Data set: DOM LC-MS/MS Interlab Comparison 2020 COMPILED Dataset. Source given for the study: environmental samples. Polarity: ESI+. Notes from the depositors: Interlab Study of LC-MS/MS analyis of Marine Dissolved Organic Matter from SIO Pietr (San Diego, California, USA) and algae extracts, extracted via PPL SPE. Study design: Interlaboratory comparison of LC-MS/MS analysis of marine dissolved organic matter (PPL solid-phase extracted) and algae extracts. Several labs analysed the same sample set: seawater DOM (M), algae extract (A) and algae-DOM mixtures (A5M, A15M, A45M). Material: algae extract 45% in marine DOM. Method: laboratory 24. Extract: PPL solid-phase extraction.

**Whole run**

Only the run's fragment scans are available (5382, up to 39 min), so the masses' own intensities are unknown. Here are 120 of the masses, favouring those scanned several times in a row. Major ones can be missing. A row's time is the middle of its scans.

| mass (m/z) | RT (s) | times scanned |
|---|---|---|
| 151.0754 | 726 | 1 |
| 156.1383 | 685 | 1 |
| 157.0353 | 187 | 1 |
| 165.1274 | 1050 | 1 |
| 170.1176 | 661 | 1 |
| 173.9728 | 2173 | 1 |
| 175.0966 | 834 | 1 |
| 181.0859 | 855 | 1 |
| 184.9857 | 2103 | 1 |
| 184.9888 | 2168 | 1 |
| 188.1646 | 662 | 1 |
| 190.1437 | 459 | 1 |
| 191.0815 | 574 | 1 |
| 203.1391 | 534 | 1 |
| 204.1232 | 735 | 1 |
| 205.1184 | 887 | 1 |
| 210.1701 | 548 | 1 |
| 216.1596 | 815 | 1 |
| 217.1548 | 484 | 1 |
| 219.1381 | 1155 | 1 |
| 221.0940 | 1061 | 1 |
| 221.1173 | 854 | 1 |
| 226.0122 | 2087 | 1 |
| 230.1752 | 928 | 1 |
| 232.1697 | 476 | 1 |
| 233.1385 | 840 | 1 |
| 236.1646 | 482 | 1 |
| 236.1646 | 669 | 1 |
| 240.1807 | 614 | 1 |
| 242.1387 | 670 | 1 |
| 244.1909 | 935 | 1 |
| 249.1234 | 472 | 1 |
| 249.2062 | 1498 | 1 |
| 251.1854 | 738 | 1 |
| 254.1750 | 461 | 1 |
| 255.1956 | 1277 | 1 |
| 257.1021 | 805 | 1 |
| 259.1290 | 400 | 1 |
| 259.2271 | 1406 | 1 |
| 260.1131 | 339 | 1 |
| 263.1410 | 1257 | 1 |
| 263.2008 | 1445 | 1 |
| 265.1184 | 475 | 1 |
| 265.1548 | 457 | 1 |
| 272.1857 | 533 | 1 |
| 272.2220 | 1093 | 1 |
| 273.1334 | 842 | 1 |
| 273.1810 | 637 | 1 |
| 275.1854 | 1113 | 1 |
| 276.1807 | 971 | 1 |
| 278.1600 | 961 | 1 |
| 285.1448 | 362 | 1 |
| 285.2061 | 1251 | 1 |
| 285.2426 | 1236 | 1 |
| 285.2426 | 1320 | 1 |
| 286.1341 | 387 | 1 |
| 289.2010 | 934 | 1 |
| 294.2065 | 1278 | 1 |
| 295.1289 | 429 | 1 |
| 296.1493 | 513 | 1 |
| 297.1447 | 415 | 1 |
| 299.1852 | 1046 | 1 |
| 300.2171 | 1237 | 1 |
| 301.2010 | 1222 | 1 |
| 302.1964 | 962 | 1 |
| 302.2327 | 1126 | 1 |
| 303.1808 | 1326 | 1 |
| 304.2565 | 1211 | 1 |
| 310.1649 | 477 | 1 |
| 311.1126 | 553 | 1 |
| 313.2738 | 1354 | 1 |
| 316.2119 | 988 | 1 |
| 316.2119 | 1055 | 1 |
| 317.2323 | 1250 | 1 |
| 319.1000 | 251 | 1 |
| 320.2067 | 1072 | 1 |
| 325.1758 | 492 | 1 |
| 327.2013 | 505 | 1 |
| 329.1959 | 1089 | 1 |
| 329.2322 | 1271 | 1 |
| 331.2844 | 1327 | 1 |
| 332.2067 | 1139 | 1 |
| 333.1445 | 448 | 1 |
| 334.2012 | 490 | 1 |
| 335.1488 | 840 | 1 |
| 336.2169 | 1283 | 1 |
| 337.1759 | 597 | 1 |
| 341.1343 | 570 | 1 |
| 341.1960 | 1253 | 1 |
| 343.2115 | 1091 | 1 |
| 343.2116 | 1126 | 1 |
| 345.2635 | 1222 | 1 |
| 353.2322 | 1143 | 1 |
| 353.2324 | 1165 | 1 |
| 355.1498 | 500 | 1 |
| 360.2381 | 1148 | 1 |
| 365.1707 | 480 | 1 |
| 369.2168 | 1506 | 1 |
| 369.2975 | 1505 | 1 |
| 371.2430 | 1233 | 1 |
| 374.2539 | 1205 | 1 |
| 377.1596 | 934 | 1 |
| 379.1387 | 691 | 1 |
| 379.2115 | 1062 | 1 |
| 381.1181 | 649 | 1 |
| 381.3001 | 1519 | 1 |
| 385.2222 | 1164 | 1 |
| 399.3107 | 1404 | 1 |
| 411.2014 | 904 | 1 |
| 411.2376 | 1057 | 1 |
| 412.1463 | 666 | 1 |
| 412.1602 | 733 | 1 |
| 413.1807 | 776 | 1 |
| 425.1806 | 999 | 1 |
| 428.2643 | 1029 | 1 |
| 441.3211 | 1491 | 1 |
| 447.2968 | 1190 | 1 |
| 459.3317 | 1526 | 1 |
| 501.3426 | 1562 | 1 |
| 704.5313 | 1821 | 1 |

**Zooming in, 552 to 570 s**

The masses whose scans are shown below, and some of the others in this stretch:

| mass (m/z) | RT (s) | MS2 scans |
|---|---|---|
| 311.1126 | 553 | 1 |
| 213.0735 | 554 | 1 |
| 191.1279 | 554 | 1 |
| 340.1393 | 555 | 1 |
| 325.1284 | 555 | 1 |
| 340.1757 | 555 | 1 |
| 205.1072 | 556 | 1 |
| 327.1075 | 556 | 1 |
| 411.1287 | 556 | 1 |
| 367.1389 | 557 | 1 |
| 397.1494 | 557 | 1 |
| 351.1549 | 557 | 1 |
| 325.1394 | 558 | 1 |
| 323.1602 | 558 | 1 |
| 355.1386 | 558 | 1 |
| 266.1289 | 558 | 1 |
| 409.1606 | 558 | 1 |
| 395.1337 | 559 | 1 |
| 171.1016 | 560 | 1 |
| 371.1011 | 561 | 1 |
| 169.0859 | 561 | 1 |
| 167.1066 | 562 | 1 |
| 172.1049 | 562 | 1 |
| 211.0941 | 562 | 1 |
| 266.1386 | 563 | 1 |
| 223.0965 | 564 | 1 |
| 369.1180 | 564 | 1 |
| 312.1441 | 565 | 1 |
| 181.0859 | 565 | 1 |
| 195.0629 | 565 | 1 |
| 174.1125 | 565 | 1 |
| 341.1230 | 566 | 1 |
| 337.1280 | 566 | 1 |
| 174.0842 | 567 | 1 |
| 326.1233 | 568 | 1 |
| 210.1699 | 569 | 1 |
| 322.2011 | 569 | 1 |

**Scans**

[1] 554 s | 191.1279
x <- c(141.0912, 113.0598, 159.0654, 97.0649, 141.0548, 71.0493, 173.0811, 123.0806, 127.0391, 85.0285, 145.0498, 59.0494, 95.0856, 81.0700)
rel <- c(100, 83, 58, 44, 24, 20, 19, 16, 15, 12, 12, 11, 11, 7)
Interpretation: Low-mass fragments fit 71.0493 C4H7O+, 59.0494 C3H7O+. No formula scored well. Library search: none.

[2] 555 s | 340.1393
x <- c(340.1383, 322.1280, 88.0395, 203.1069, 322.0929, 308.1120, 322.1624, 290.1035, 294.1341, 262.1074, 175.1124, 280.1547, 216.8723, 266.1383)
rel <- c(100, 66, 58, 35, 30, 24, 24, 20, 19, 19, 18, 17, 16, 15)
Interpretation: Ion formula C16H22NO7+; adduct and structure open.
Assigned peaks:
  88.0395 C3H6NO2+
  175.1124 C12H15O+
  203.1069 C13H15O2+
  262.1074 C14H16NO4+ (C2H6O3 lost)
  266.1383 C14H20NO4+ (C2H2O3 lost)
  290.1035 C15H16NO5+
  294.1341 C15H20NO5+ (CH2O2 lost)
  322.1280 C16H20NO6+ (H2O lost)
  340.1383 C16H22NO7+ precursor

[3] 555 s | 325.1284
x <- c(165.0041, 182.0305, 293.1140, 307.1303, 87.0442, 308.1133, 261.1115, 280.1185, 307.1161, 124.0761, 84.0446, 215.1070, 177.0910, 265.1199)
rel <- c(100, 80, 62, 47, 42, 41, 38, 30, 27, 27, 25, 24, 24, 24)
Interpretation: Ion C16H21O7+, likely [M+H]+ of C16H20O7; structure open. A better scan would help confirm this.
Assigned peaks:
  87.0442 C4H7O2+
  165.0041 C4H5O7+
  177.0910 C11H13O2+
  215.1070 C14H15O2+
  261.1115 C15H17O4+ (CH2O2 + H2O lost)

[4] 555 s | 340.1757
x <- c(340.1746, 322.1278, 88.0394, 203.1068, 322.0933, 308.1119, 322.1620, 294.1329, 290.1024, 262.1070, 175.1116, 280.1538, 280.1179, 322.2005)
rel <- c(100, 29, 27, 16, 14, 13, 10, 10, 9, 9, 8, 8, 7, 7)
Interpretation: Ion formula probably C17H26NO6+. The call may need more than this one scan.

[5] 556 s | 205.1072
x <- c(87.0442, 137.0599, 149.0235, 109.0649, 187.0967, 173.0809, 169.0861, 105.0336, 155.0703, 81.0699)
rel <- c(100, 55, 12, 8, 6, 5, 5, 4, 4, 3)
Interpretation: Ion C9H17O5+, likely [M+H]+ of C9H16O5; structure open.
Assigned peaks:
  87.0442 C4H7O2+
  109.0649 C7H9O+
  137.0599 C8H9O2+
  169.0861 C9H13O3+ (2 H2O lost)
  173.0809 C8H13O4+ (CH4O lost)
  187.0967 C9H15O4+ (H2O lost)

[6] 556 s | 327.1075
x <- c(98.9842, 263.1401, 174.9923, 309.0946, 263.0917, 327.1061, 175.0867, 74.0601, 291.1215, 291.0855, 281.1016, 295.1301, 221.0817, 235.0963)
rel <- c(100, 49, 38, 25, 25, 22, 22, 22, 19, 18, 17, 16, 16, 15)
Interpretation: Losses from the precursor: 2 H2O to 291.0855, CH2O2 to 281.1016, CH2O2 + H2O to 263.0917. Low-mass fragments fit 74.0601 C3H8NO+. No formula scored well. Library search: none.

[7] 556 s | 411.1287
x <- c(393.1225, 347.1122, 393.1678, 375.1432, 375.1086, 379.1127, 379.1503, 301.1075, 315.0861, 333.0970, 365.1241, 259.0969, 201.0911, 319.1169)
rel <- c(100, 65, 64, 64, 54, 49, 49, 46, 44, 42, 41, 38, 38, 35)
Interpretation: Ion C19H23O10+, likely [M+H]+ of C19H22O10; structure open.
Assigned peaks:
  201.0911 C13H13O2+
  259.0969 C15H15O4+
  301.1075 C17H17O5+
  315.0861 C17H15O6+
  333.0970 C17H17O7+ (C2H6O3 lost)
  347.1122 C18H19O7+ (CH2O2 + H2O lost)
  365.1241 C18H21O8+ (CH2O2 lost)
  375.1086 C19H19O8+ (2 H2O lost)

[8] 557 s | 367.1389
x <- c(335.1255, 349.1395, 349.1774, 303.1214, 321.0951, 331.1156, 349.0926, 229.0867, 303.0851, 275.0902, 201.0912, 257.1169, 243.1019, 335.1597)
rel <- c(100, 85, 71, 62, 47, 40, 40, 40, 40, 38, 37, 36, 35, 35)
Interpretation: Ion formula probably C18H23O8+.

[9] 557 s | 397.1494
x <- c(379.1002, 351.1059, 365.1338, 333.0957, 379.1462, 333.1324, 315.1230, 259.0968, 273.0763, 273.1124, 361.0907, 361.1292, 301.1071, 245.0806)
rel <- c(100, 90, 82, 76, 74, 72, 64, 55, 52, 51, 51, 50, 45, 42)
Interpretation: Ion C19H25O9+, likely [M+H]+ of C19H24O9; structure open.
Assigned peaks:
  245.0806 C14H13O4+
  259.0968 C15H15O4+
  273.1124 C16H17O4+
  301.1071 C17H17O5+
  315.1230 C18H19O5+
  361.1292 C19H21O7+ (2 H2O lost)

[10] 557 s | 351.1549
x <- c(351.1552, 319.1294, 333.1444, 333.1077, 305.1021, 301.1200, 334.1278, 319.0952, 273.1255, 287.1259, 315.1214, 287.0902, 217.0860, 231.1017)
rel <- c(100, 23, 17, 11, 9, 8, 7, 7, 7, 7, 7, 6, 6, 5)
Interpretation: Ion formula C17H23N2O6+; adduct and structure open.
Assigned peaks:
  217.0860 C13H13O3+
  231.1017 C14H15O3+
  305.1021 C16H17O6+ (CH6N2 lost)
  319.1294 C16H19N2O5+ (CH4O lost)
  333.1444 C17H21N2O5+ (H2O lost)
  351.1552 C17H23N2O6+ precursor

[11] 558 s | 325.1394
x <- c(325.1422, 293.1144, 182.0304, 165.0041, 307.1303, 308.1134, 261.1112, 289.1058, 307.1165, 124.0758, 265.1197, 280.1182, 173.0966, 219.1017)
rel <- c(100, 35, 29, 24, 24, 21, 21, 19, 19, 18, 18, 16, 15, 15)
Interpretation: Losses from the precursor: NH3 to 308.1134, CH4O to 293.1144, CH3NO to 280.1182. Low-mass fragments fit 124.0758 C7H10NO+. No formula scored well. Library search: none.

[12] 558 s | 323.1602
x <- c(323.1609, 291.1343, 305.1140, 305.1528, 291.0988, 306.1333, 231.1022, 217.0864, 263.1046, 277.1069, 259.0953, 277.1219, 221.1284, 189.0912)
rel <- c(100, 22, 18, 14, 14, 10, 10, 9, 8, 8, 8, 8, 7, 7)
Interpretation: Ion formula C16H23N2O5+; adduct and structure open.
Assigned peaks:
  189.0912 C12H13O2+
  217.0864 C13H13O3+
  221.1284 C12H17N2O2+
  231.1022 C14H15O3+ (C2H8N2O2 lost)
  277.1069 C15H17O5+ (CH6N2 lost)
  291.1343 C15H19N2O4+ (CH4O lost)
  306.1333 C16H20NO5+ (NH3 lost)
  323.1609 C16H23N2O5+ precursor

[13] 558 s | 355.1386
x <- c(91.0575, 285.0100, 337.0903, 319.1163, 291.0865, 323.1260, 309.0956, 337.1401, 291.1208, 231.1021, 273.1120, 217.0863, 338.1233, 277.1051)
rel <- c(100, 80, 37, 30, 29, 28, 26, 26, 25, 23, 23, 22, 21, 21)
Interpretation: Ion formula probably C17H23O8+. Another ion of the same compound would help confirm this.

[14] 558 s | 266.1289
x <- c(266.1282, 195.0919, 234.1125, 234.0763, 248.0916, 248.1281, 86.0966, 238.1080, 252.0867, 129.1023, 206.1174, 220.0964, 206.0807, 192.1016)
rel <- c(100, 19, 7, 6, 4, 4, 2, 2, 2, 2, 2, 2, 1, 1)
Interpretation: Low-mass fragments fit 129.1023 C6H13N2O+, 86.0966 C5H12N+. No formula scored well. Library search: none.

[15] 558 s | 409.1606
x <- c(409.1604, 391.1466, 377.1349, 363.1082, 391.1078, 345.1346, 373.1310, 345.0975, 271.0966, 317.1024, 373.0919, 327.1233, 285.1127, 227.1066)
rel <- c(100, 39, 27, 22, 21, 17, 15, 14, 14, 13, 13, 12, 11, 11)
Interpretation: Reads as metal adduct ion.

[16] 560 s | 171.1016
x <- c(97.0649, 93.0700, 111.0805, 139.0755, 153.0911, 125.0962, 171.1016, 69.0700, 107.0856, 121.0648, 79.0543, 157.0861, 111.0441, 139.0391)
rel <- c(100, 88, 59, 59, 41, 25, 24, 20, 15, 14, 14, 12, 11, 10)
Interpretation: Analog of Methyl jasmonate (CCC=CCC1C(=O)CCC1CC(=O)OC); mass difference -54.0470, -C4H6. Ion C9H15O3+, neutral C9H14O3. Treat the relationship as a lead only.
Assigned peaks:
  69.0700 C5H9+
  79.0543 C6H7+ (C3H8O3 lost)
  93.0700 C7H9+ (C2H6O3 lost)
  97.0649 C6H9O+ (C3H6O2 lost)
  107.0856 C8H11+ (CH2O2 + H2O lost)
  111.0441 C6H7O2+ (C3H8O lost)
  111.0805 C7H11O+ (C2H4O2 lost)
  121.0648 C8H9O+
  139.0755 C8H11O2+ (CH4O lost)
  153.0911 C9H13O2+ (H2O lost)
  171.1016 C9H15O3+ precursor

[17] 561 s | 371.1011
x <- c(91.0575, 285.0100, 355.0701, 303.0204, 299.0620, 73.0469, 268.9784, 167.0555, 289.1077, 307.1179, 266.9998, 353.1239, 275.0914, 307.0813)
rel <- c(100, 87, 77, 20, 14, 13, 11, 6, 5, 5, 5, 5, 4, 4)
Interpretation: Reads as siloxane background ion.

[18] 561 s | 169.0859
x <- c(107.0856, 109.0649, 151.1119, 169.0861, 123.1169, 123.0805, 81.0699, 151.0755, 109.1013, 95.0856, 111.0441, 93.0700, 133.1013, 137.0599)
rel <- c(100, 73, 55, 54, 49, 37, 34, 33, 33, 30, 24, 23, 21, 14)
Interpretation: Losses from the precursor: H2O to 151.0755, CH2O2 to 123.0805, C2H4O2 to 109.0649, C2H2O3 to 95.0856. Low-mass fragments fit 151.0755 C9H11O2+, 137.0599 C8H9O2+, 123.0805 C8H11O+, 111.0441 C6H7O2+, 109.1013 C8H13+, 109.0649 C7H9O+, 107.0856 C8H11+, 95.0856 C7H11+, 93.0700 C7H9+, 81.0699 C6H9+. No formula scored well. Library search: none.

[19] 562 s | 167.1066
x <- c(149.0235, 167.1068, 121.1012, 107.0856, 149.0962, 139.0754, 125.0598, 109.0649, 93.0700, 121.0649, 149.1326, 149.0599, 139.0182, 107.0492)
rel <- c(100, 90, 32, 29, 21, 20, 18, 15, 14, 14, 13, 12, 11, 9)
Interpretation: Ion C10H15O2+, likely [M+H]+ of C10H14O2; structure open.
Assigned peaks:
  93.0700 C7H9+ (C3H6O2 lost)
  107.0492 C7H7O+ (C3H8O lost)
  107.0856 C8H11+ (C2H4O2 lost)
  109.0649 C7H9O+ (C3H6O lost)
  121.0649 C8H9O+ (C2H6O lost)
  121.1012 C9H13+ (CH2O2 lost)
  125.0598 C7H9O2+ (C3H6 lost)
  139.0754 C8H11O2+ (C2H4 lost)
  149.0962 C10H13O+ (H2O lost)
  167.1068 C10H15O2+ precursor

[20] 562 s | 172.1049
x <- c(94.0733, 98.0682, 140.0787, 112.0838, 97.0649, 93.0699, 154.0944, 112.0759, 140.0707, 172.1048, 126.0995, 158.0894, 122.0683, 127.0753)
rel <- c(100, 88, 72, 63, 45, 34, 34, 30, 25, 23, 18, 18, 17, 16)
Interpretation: Ion formula C9H15O3+; adduct and structure open. What was isolated is the M+1 isotope of that ion.

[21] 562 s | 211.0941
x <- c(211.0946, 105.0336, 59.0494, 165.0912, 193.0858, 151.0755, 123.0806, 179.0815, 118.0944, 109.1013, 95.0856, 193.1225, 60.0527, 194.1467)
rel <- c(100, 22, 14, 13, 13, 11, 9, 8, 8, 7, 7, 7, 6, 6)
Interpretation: Ion formula probably C9H16NaO4+. The call may need more than this one scan.
Assigned peaks:
  59.0494 C3H7O+
  95.0856 C7H11+
  105.0336 C7H5O+
  109.1013 C8H13+
  123.0806 C8H11O+
  151.0755 C9H11O2+
  211.0946 C9H16NaO4+ precursor

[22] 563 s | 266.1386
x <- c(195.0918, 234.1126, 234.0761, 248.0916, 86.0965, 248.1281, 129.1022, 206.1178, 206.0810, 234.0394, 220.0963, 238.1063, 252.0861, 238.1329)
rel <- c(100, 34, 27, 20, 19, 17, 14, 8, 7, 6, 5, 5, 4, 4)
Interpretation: Ion formula probably C14H20NO4+. The call may need more than this one scan.

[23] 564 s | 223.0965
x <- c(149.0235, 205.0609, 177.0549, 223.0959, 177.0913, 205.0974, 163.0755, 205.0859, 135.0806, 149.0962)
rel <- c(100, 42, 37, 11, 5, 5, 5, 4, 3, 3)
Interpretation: Ion C12H15O4+, likely [M+H]+ of C12H14O4; structure open.
Possible structures for C12H14O4 [M+H]+ (probability):
  Diethyl phthalate, CCOC(=O)c1ccccc1C(=O)OCC: 0.18
  none of these: 0.82
Assigned peaks:
  149.0235 C8H5O3+ (C4H10O lost)
  163.0755 C10H11O2+ (C2H4O2 lost)
  177.0549 C10H9O3+ (C2H6O lost)
  177.0913 C11H13O2+ (CH2O2 lost)
  205.0859 C12H13O3+ (H2O lost)
  223.0959 C12H15O4+ precursor

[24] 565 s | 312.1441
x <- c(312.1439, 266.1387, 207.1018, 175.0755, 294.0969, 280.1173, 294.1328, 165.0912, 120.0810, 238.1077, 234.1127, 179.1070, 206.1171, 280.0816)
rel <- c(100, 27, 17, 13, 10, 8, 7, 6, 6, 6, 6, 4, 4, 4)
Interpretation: Ion C15H22NO6+, likely [M+H]+ of C15H21NO6; structure open.
Possible structures for C15H21NO6 [M+H]+ (probability):
  Domoic acid, CC(=CC=CC(C)C(=O)O)C1CNC(C(=O)O)C1CC(=O)O: 0.22
  none of these: 0.78
Assigned peaks:
  120.0810 C8H10N+
  165.0912 C10H13O2+
  175.0755 C11H11O2+
  179.1070 C11H15O2+
  206.1171 C12H16NO2+
  207.1018 C12H15O3+
  234.1127 C13H16NO3+ (C2H6O3 lost)
  238.1077 C12H16NO4+ (C3H6O2 lost)
  266.1387 C14H20NO4+ (CH2O2 lost)
  280.1173 C14H18NO5+ (CH4O lost)
  312.1439 C15H22NO6+ precursor

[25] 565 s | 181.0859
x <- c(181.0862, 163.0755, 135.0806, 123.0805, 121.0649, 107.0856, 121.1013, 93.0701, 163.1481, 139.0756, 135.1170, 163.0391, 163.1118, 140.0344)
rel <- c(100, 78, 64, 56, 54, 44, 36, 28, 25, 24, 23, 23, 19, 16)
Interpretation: Ion formula C10H13O3+; adduct and structure open.
Assigned peaks:
  93.0701 C7H9+ (C3H4O3 lost)
  107.0856 C8H11+ (C2H2O3 lost)
  121.0649 C8H9O+ (C2H4O2 lost)
  123.0805 C8H11O+ (C2H2O2 lost)
  135.0806 C9H11O+ (CH2O2 lost)
  139.0756 C8H11O2+ (C2H2O lost)
  163.0755 C10H11O2+ (H2O lost)
  181.0862 C10H13O3+ precursor

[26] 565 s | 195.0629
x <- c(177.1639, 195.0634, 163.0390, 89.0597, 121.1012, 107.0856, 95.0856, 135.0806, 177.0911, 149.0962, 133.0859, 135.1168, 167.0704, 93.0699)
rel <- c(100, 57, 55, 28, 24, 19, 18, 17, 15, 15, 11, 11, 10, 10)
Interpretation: Ion formula C8H12NaO4+; adduct and structure open. Another ion of the same compound would help confirm this. Much of the strong signal is not assigned to this ion.

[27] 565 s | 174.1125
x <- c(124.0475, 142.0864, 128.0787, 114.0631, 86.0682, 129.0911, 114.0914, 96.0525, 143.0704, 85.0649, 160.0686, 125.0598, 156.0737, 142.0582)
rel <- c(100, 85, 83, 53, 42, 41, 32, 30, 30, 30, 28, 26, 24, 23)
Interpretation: Ion formula probably C8H16NO3+.

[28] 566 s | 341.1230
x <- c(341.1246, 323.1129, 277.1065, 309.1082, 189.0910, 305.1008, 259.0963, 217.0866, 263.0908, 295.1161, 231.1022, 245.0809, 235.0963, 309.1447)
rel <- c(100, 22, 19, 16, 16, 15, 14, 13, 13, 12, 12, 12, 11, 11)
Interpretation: Ion C16H21O8+, likely [M+H]+ of C16H20O8; structure open.
Assigned peaks:
  189.0910 C12H13O2+
  217.0866 C13H13O3+
  231.1022 C14H15O3+
  235.0963 C13H15O4+
  245.0809 C14H13O4+
  259.0963 C15H15O4+
  263.0908 C14H15O5+ (C2H6O3 lost)
  277.1065 C15H17O5+ (CH2O2 + H2O lost)
  323.1129 C16H19O7+ (H2O lost)
  341.1246 C16H21O8+ precursor

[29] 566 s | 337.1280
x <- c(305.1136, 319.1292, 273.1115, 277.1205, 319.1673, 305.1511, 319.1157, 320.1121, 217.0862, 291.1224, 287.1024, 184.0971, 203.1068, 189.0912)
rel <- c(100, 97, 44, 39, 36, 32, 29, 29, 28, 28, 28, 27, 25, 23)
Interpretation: Likely calcium adduct ion: CaC11H25N2O7+.

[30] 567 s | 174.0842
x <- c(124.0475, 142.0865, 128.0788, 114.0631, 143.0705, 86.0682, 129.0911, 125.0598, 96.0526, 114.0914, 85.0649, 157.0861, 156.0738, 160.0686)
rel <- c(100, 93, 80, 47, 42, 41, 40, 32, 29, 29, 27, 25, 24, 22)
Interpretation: Ion formula C8H13O4+; adduct and structure open. What was isolated is the M+1 isotope of that ion.

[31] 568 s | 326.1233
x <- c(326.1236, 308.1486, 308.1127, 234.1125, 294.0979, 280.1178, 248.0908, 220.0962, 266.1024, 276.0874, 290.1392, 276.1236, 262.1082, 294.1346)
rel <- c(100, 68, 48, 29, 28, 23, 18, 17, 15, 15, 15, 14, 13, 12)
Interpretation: Ion C15H20NO7+, likely [M+H]+ of C15H19NO7; structure open. A better scan would help confirm this.
Assigned peaks:
  220.0962 C12H14NO3+
  234.1125 C13H16NO3+ (C2H4O4 lost)
  262.1082 C14H16NO4+ (CH2O2 + H2O lost)
  266.1024 C13H16NO5+ (C2H4O2 lost)
  276.0874 C14H14NO5+
  280.1178 C14H18NO5+ (CH2O2 lost)
  294.0979 C14H16NO6+ (CH4O lost)
  308.1127 C15H18NO6+ (H2O lost)
  326.1236 C15H20NO7+ precursor

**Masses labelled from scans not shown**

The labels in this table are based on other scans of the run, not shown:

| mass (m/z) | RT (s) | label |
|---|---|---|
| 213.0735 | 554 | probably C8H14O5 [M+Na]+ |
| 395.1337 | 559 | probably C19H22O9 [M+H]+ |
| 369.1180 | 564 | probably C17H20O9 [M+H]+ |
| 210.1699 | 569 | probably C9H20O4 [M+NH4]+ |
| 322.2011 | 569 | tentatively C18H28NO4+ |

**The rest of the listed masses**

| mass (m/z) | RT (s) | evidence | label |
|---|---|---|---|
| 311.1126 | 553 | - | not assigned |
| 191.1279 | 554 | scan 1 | not assigned |
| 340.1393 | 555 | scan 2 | C16H22NO7+ |
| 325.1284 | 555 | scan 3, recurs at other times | probably C16H20O7 [M+H]+ (perhaps background, or a peak's tail) |
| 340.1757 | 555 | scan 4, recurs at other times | tentatively C17H26NO6+ (perhaps background, or a peak's tail) |
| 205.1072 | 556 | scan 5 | probably C9H16O5 [M+H]+ |
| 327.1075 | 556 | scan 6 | not assigned |
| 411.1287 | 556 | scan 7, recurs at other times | probably C19H22O10 [M+H]+ (perhaps background, or a peak's tail) |
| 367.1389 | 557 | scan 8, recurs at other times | tentatively C18H23O8+ (perhaps background, or a peak's tail) |
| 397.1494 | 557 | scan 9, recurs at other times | probably C19H24O9 [M+H]+ (perhaps background, or a peak's tail) |
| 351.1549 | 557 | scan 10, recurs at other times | C17H23N2O6+ (perhaps background, or a peak's tail) |
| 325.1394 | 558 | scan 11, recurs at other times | not assigned (perhaps background, or a peak's tail) |
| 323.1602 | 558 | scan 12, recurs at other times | C16H23N2O5+ (perhaps background, or a peak's tail) |
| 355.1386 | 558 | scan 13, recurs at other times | tentatively C17H23O8+ (perhaps background, or a peak's tail) |
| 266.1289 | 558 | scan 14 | not assigned |
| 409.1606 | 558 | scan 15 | probably a metal adduct ion |
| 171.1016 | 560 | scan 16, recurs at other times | C9H15O3+ (perhaps background, or a peak's tail) |
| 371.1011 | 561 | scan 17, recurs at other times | probably a siloxane background ion (perhaps background, or a peak's tail) |
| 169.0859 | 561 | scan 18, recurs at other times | not assigned (perhaps background, or a peak's tail) |
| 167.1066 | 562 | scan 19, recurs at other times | probably C10H14O2 [M+H]+ (perhaps background, or a peak's tail) |
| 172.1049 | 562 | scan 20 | perhaps an isotope peak of C9H15O3+ |
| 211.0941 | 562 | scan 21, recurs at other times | tentatively C9H16NaO4+ (perhaps background, or a peak's tail) |
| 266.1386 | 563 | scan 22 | tentatively C14H20NO4+ |
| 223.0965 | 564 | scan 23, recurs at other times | probably C12H14O4 [M+H]+ (perhaps background, or a peak's tail) |
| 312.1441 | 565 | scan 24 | probably C15H21NO6 [M+H]+ |
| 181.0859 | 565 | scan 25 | C10H13O3+ |
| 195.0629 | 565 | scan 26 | probably C8H12NaO4+ (the spectrum may be mixed) |
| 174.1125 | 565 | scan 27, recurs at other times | tentatively C8H16NO3+ (perhaps background, or a peak's tail) |
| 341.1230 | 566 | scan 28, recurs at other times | probably C16H20O8 [M+H]+ (perhaps background, or a peak's tail) |
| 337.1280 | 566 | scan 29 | probably a calcium adduct ion |
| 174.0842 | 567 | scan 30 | perhaps an isotope peak of C8H13O4+ |
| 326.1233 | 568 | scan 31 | probably C15H19NO7 [M+H]+ |